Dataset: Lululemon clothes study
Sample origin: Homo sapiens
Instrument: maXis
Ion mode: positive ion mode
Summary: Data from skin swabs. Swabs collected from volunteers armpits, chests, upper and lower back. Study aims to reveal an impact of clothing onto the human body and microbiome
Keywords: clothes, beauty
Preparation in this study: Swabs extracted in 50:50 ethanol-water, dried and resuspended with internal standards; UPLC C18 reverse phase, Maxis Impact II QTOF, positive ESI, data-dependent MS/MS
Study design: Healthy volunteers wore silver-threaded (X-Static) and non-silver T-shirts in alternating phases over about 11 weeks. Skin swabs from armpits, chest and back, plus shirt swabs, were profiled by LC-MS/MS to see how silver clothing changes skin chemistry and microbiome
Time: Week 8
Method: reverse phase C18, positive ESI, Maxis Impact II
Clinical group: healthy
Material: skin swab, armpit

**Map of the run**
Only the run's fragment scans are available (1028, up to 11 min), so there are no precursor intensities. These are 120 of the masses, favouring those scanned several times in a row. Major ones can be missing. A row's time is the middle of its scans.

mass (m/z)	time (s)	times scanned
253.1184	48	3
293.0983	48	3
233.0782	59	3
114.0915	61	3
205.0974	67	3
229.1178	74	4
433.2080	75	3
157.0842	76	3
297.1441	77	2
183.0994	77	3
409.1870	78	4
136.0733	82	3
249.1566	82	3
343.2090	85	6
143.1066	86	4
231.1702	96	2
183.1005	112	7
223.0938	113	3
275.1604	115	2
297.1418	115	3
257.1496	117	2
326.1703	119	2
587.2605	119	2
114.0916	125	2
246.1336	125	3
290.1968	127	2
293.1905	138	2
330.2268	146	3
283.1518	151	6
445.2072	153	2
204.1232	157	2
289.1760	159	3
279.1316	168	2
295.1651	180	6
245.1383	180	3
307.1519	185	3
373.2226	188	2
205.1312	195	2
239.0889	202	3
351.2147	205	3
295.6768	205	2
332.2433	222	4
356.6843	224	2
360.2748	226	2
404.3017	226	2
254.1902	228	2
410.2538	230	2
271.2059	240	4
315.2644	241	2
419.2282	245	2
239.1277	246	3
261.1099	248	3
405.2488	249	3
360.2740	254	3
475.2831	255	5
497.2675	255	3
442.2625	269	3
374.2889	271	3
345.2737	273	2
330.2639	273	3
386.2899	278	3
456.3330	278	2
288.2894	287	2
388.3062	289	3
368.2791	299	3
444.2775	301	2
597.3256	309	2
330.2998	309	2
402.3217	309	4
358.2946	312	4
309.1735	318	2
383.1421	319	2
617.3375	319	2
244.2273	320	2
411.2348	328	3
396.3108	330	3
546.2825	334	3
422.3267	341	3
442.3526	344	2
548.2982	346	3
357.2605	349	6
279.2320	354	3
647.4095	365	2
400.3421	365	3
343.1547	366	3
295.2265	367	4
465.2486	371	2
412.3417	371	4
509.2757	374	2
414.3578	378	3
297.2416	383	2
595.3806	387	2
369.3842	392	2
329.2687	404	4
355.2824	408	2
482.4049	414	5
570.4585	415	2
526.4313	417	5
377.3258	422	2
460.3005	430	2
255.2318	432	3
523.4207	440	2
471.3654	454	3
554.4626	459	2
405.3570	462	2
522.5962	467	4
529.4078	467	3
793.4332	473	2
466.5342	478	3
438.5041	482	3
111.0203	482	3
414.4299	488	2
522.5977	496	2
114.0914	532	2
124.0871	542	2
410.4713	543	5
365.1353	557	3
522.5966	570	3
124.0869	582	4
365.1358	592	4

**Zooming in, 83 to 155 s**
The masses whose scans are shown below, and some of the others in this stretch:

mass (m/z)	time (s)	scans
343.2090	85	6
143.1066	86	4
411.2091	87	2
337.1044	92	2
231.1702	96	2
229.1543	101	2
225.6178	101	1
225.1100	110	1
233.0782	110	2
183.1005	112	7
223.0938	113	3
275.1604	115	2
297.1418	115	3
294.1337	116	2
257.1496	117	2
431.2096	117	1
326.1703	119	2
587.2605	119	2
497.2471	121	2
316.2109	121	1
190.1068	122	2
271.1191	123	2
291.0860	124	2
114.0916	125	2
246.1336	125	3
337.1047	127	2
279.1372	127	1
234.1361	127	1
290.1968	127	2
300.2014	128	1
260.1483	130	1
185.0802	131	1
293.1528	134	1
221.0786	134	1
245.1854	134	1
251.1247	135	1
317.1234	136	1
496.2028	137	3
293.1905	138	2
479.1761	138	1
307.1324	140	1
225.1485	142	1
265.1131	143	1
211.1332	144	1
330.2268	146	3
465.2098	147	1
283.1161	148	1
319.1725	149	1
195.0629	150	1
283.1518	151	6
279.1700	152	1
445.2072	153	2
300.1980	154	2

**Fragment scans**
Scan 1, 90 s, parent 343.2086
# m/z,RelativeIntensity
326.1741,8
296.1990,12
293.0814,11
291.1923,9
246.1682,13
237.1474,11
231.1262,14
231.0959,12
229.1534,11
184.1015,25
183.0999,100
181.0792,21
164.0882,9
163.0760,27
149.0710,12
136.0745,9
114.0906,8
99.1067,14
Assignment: Composition C16H32NaO6+; not identified further. A better scan would help confirm this. Confidence 0.95.
Peak assignments:
m/z 163.0760 C10H11O2+

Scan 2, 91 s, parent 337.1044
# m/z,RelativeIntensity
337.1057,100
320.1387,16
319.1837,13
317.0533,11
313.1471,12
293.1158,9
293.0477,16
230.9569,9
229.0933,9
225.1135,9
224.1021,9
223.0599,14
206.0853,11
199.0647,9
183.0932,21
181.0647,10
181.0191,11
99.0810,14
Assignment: Composition C18H18NaO5+; not identified further. Another ion of the same compound would help confirm this.

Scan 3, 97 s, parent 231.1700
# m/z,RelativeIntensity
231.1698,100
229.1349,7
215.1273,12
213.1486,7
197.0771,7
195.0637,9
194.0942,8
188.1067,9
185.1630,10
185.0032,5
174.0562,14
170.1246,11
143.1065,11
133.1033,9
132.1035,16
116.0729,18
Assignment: Ion formula probably C11H23N2O3+. A better scan would help confirm this.

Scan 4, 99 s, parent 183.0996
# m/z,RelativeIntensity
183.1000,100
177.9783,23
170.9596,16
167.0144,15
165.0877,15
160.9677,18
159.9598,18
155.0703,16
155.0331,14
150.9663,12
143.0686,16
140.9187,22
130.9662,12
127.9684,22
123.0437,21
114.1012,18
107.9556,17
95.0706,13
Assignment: Ion formula probably C10H15O3+. A better scan would help confirm this.

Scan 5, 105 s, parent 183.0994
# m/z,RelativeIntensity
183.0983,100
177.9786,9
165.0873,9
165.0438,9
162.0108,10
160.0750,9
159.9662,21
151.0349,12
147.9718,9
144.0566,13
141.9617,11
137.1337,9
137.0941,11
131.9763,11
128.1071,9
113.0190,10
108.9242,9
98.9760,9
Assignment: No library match. No formula scored well. Neutral losses: CH2O2 to 137.0941.

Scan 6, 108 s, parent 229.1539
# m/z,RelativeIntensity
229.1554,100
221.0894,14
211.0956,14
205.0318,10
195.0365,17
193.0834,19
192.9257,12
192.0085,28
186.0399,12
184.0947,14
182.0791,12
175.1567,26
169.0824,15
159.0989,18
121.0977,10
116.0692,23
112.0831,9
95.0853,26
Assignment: Ion formula probably C11H21N2O3+. A better scan would help confirm this.

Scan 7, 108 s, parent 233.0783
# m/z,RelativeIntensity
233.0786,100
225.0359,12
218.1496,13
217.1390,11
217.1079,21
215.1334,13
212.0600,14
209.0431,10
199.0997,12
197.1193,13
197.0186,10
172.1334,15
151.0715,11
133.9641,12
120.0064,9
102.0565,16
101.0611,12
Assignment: Ion formula probably C11H14NaO4+. Another ion of the same compound would help confirm this. Much of the strong signal is not assigned to this ion.

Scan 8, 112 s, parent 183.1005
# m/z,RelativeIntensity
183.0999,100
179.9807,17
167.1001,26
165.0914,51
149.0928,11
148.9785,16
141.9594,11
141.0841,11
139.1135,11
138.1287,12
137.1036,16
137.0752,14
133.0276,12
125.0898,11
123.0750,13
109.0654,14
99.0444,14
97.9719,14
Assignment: Ion formula probably C10H15O3+.

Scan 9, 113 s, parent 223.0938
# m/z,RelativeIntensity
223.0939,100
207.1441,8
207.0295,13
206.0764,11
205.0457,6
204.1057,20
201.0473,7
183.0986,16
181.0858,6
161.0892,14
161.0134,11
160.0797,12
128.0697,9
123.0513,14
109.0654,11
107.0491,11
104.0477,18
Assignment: Composition C10H16NaO4+; not identified further. Another ion of the same compound would help confirm this.

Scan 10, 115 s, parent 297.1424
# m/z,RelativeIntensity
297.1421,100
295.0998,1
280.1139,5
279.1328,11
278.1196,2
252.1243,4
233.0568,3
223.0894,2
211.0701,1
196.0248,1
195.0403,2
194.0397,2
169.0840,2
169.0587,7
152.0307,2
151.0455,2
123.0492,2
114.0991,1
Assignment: Ion formula probably C12H22N2NaO5+. A better scan would help confirm this. Confidence 0.84.
Peak assignments:
m/z 152.0307 C5H7NNaO3+
m/z 169.0587 C5H10N2NaO3+
m/z 279.1328 C12H20N2NaO4+ loss of H2O
m/z 280.1139 C12H19NNaO5+ loss of NH3
m/z 297.1421 C12H22N2NaO5+ (precursor)

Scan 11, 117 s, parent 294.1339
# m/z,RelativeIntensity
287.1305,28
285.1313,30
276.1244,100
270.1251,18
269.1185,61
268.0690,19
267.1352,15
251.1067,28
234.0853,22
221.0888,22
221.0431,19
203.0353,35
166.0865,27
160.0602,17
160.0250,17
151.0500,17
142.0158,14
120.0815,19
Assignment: Ion formula probably C15H20NO5+. A better scan would help confirm this. Much of the strong signal is not assigned to this ion.

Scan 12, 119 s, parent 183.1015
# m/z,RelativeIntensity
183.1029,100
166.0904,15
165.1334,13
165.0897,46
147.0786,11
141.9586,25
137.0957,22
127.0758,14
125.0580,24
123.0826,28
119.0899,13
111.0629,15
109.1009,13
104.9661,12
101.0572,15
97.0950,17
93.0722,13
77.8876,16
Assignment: Likely formula C10H14O3 ([M+H]+, ion C10H15O3+).

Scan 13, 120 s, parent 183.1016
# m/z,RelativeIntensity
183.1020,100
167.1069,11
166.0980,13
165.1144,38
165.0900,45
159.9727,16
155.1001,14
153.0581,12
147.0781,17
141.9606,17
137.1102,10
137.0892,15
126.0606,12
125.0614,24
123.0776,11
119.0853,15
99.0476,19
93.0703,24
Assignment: Likely formula C10H14O3 ([M+H]+, ion C10H15O3+).

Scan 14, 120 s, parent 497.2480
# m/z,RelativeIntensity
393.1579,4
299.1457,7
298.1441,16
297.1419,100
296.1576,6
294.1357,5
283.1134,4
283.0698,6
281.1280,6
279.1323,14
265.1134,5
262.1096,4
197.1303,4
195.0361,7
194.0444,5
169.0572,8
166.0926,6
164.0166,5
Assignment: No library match. Formula candidates: C28H37N2O4S+ 0.10.

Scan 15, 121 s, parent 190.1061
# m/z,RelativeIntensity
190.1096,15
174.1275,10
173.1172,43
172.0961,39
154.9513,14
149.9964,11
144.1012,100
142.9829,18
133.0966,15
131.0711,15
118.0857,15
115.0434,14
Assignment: Ion formula probably C8H16NO4+. Confidence 0.76. Class: Carboxylic acids and derivatives.
Peak assignments:
m/z 118.0857 C5H12NO2+ loss of C3H4O2
m/z 131.0711 C6H11O3+ loss of C2H5NO
m/z 144.1012 C7H14NO2+ loss of CH2O2
m/z 172.0961 C8H14NO3+ loss of H2O
m/z 190.1096 C8H16NO4+ (precursor)

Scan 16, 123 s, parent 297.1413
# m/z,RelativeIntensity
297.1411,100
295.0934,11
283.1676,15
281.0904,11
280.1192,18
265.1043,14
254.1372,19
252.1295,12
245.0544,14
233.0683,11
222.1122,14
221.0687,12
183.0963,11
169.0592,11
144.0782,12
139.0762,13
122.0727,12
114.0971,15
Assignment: Ion formula probably C12H22N2NaO5+. A better scan would help confirm this.

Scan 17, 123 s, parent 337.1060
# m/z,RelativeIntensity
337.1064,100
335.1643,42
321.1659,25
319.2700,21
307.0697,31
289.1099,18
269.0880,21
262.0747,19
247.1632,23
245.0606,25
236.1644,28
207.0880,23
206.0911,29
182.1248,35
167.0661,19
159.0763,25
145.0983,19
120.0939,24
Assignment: Ion formula probably C18H18NaO5+. Another ion of the same compound would help confirm this. Much of the strong signal is not assigned to this ion.

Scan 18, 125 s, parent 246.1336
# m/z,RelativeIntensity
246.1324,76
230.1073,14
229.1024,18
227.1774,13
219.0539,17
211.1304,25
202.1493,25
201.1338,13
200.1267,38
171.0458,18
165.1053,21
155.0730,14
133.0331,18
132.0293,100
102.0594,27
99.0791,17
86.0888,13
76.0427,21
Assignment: Ion formula probably C11H20NO5+. A better scan would help confirm this.

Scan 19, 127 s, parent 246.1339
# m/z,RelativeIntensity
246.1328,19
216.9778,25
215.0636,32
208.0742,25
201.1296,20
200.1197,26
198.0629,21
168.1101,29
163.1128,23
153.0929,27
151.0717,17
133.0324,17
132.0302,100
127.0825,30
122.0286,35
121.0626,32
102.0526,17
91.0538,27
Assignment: Ion formula probably C11H20NO5+. A better scan would help confirm this. Much of the strong signal is not assigned to this ion.

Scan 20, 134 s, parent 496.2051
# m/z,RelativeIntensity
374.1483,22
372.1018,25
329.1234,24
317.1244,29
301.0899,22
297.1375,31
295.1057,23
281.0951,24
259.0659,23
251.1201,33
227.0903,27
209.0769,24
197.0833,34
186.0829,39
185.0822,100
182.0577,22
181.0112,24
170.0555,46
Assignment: Ion formula probably C20H34NO13+. A better scan would help confirm this. Confidence 0.89.
Peak assignments:
m/z 181.0112 C8H5O5+
m/z 185.0822 C9H13O4+
m/z 227.0903 C11H15O5+
m/z 259.0659 C7H15O10+
m/z 295.1057 C11H19O9+
m/z 301.0899 C13H17O8+
m/z 317.1244 C14H21O8+
m/z 329.1234 C15H21O8+
m/z 374.1483 C16H24NO9+

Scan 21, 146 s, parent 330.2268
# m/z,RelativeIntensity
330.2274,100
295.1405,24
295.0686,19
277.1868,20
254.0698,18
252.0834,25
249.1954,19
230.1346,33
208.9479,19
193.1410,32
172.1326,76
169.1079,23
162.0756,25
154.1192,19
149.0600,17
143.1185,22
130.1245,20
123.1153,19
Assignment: Ion formula probably C17H32NO5+. A better scan would help confirm this.

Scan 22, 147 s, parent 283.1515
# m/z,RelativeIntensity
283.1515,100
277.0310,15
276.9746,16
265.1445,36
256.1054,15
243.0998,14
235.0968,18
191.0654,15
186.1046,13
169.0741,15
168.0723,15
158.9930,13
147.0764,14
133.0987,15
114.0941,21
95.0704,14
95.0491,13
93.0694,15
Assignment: Ion formula probably C15H23O5+. A better scan would help confirm this.

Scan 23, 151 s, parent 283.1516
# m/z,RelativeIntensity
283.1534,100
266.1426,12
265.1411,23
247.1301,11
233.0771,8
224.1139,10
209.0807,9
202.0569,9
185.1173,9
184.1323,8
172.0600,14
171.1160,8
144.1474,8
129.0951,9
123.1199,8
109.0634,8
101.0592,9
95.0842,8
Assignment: Ion formula probably C15H23O5+. A better scan would help confirm this.

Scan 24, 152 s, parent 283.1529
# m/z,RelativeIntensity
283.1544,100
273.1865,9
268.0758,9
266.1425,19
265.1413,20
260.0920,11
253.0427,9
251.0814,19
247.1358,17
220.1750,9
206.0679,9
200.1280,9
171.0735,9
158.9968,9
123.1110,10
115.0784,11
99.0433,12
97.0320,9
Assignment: Ion formula probably C15H23O5+. A better scan would help confirm this.

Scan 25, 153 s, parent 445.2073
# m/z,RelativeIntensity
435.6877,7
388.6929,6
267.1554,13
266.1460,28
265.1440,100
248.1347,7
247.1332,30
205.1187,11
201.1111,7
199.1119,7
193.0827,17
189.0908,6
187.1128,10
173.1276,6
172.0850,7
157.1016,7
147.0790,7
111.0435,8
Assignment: Tentatively dihydrophaseic acid 4-O-glucoside, CC(C=CC1(O)C2(C)COC1(C)CC(OC1OC(CO)C(O)C(O)C1O)C2)=CC(=O)O or a related isomer (C21H32O10, [M+H]+). Confidence 0.60.
Peak assignments:
m/z 111.0435 C6H7O2+
m/z 147.0790 C10H11O+
m/z 157.1016 C12H13+
m/z 187.1128 C13H15O+
m/z 189.0908 C12H13O2+
m/z 199.1119 C14H15O+
m/z 201.1111 C10H17O4+
m/z 247.1332 C15H19O3+
m/z 265.1440 C15H21O4+

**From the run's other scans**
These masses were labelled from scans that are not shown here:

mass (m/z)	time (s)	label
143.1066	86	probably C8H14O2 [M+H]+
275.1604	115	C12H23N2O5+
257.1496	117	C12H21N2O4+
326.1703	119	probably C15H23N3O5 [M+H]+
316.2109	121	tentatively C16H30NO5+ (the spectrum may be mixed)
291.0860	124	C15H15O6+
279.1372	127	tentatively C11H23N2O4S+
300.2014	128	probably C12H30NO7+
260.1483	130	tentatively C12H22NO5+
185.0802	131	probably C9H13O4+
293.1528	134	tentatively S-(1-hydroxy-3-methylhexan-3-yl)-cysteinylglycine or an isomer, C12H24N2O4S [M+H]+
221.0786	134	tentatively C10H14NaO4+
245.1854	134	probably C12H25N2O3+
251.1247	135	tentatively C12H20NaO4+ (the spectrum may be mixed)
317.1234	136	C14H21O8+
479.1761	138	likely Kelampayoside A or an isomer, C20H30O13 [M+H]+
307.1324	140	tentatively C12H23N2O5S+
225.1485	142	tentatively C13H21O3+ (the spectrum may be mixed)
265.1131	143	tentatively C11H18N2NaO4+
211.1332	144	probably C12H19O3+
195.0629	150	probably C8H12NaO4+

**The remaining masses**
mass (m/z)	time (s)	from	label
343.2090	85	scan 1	probably C16H32NaO6+
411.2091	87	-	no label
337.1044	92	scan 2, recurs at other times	probably C18H18NaO5+ (perhaps background, or a peak's tail)
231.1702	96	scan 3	tentatively C11H23N2O3+
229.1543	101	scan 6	tentatively C11H21N2O3+
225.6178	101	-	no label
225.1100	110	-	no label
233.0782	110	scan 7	tentatively C11H14NaO4+ (the spectrum may be mixed)
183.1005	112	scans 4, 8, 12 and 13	probably C10H14O3 [M+H]+
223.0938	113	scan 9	probably C10H16NaO4+
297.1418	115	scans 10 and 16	tentatively C12H22N2NaO5+
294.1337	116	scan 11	tentatively C15H20NO5+ (the spectrum may be mixed)
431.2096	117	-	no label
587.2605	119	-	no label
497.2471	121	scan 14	no label
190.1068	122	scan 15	tentatively C8H16NO4+
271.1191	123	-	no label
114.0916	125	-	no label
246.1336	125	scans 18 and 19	tentatively C11H20NO5+
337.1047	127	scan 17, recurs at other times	tentatively C18H18NaO5+ (the spectrum may be mixed) (perhaps background, or a peak's tail)
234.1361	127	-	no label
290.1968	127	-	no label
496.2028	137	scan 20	tentatively C20H34NO13+
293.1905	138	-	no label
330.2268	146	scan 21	tentatively C17H32NO5+
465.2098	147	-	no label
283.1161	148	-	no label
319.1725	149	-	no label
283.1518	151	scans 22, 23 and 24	tentatively C15H23O5+
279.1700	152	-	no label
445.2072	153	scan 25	tentatively dihydrophaseic acid 4-O-glucoside or an isomer, C21H32O10 [M+H]+
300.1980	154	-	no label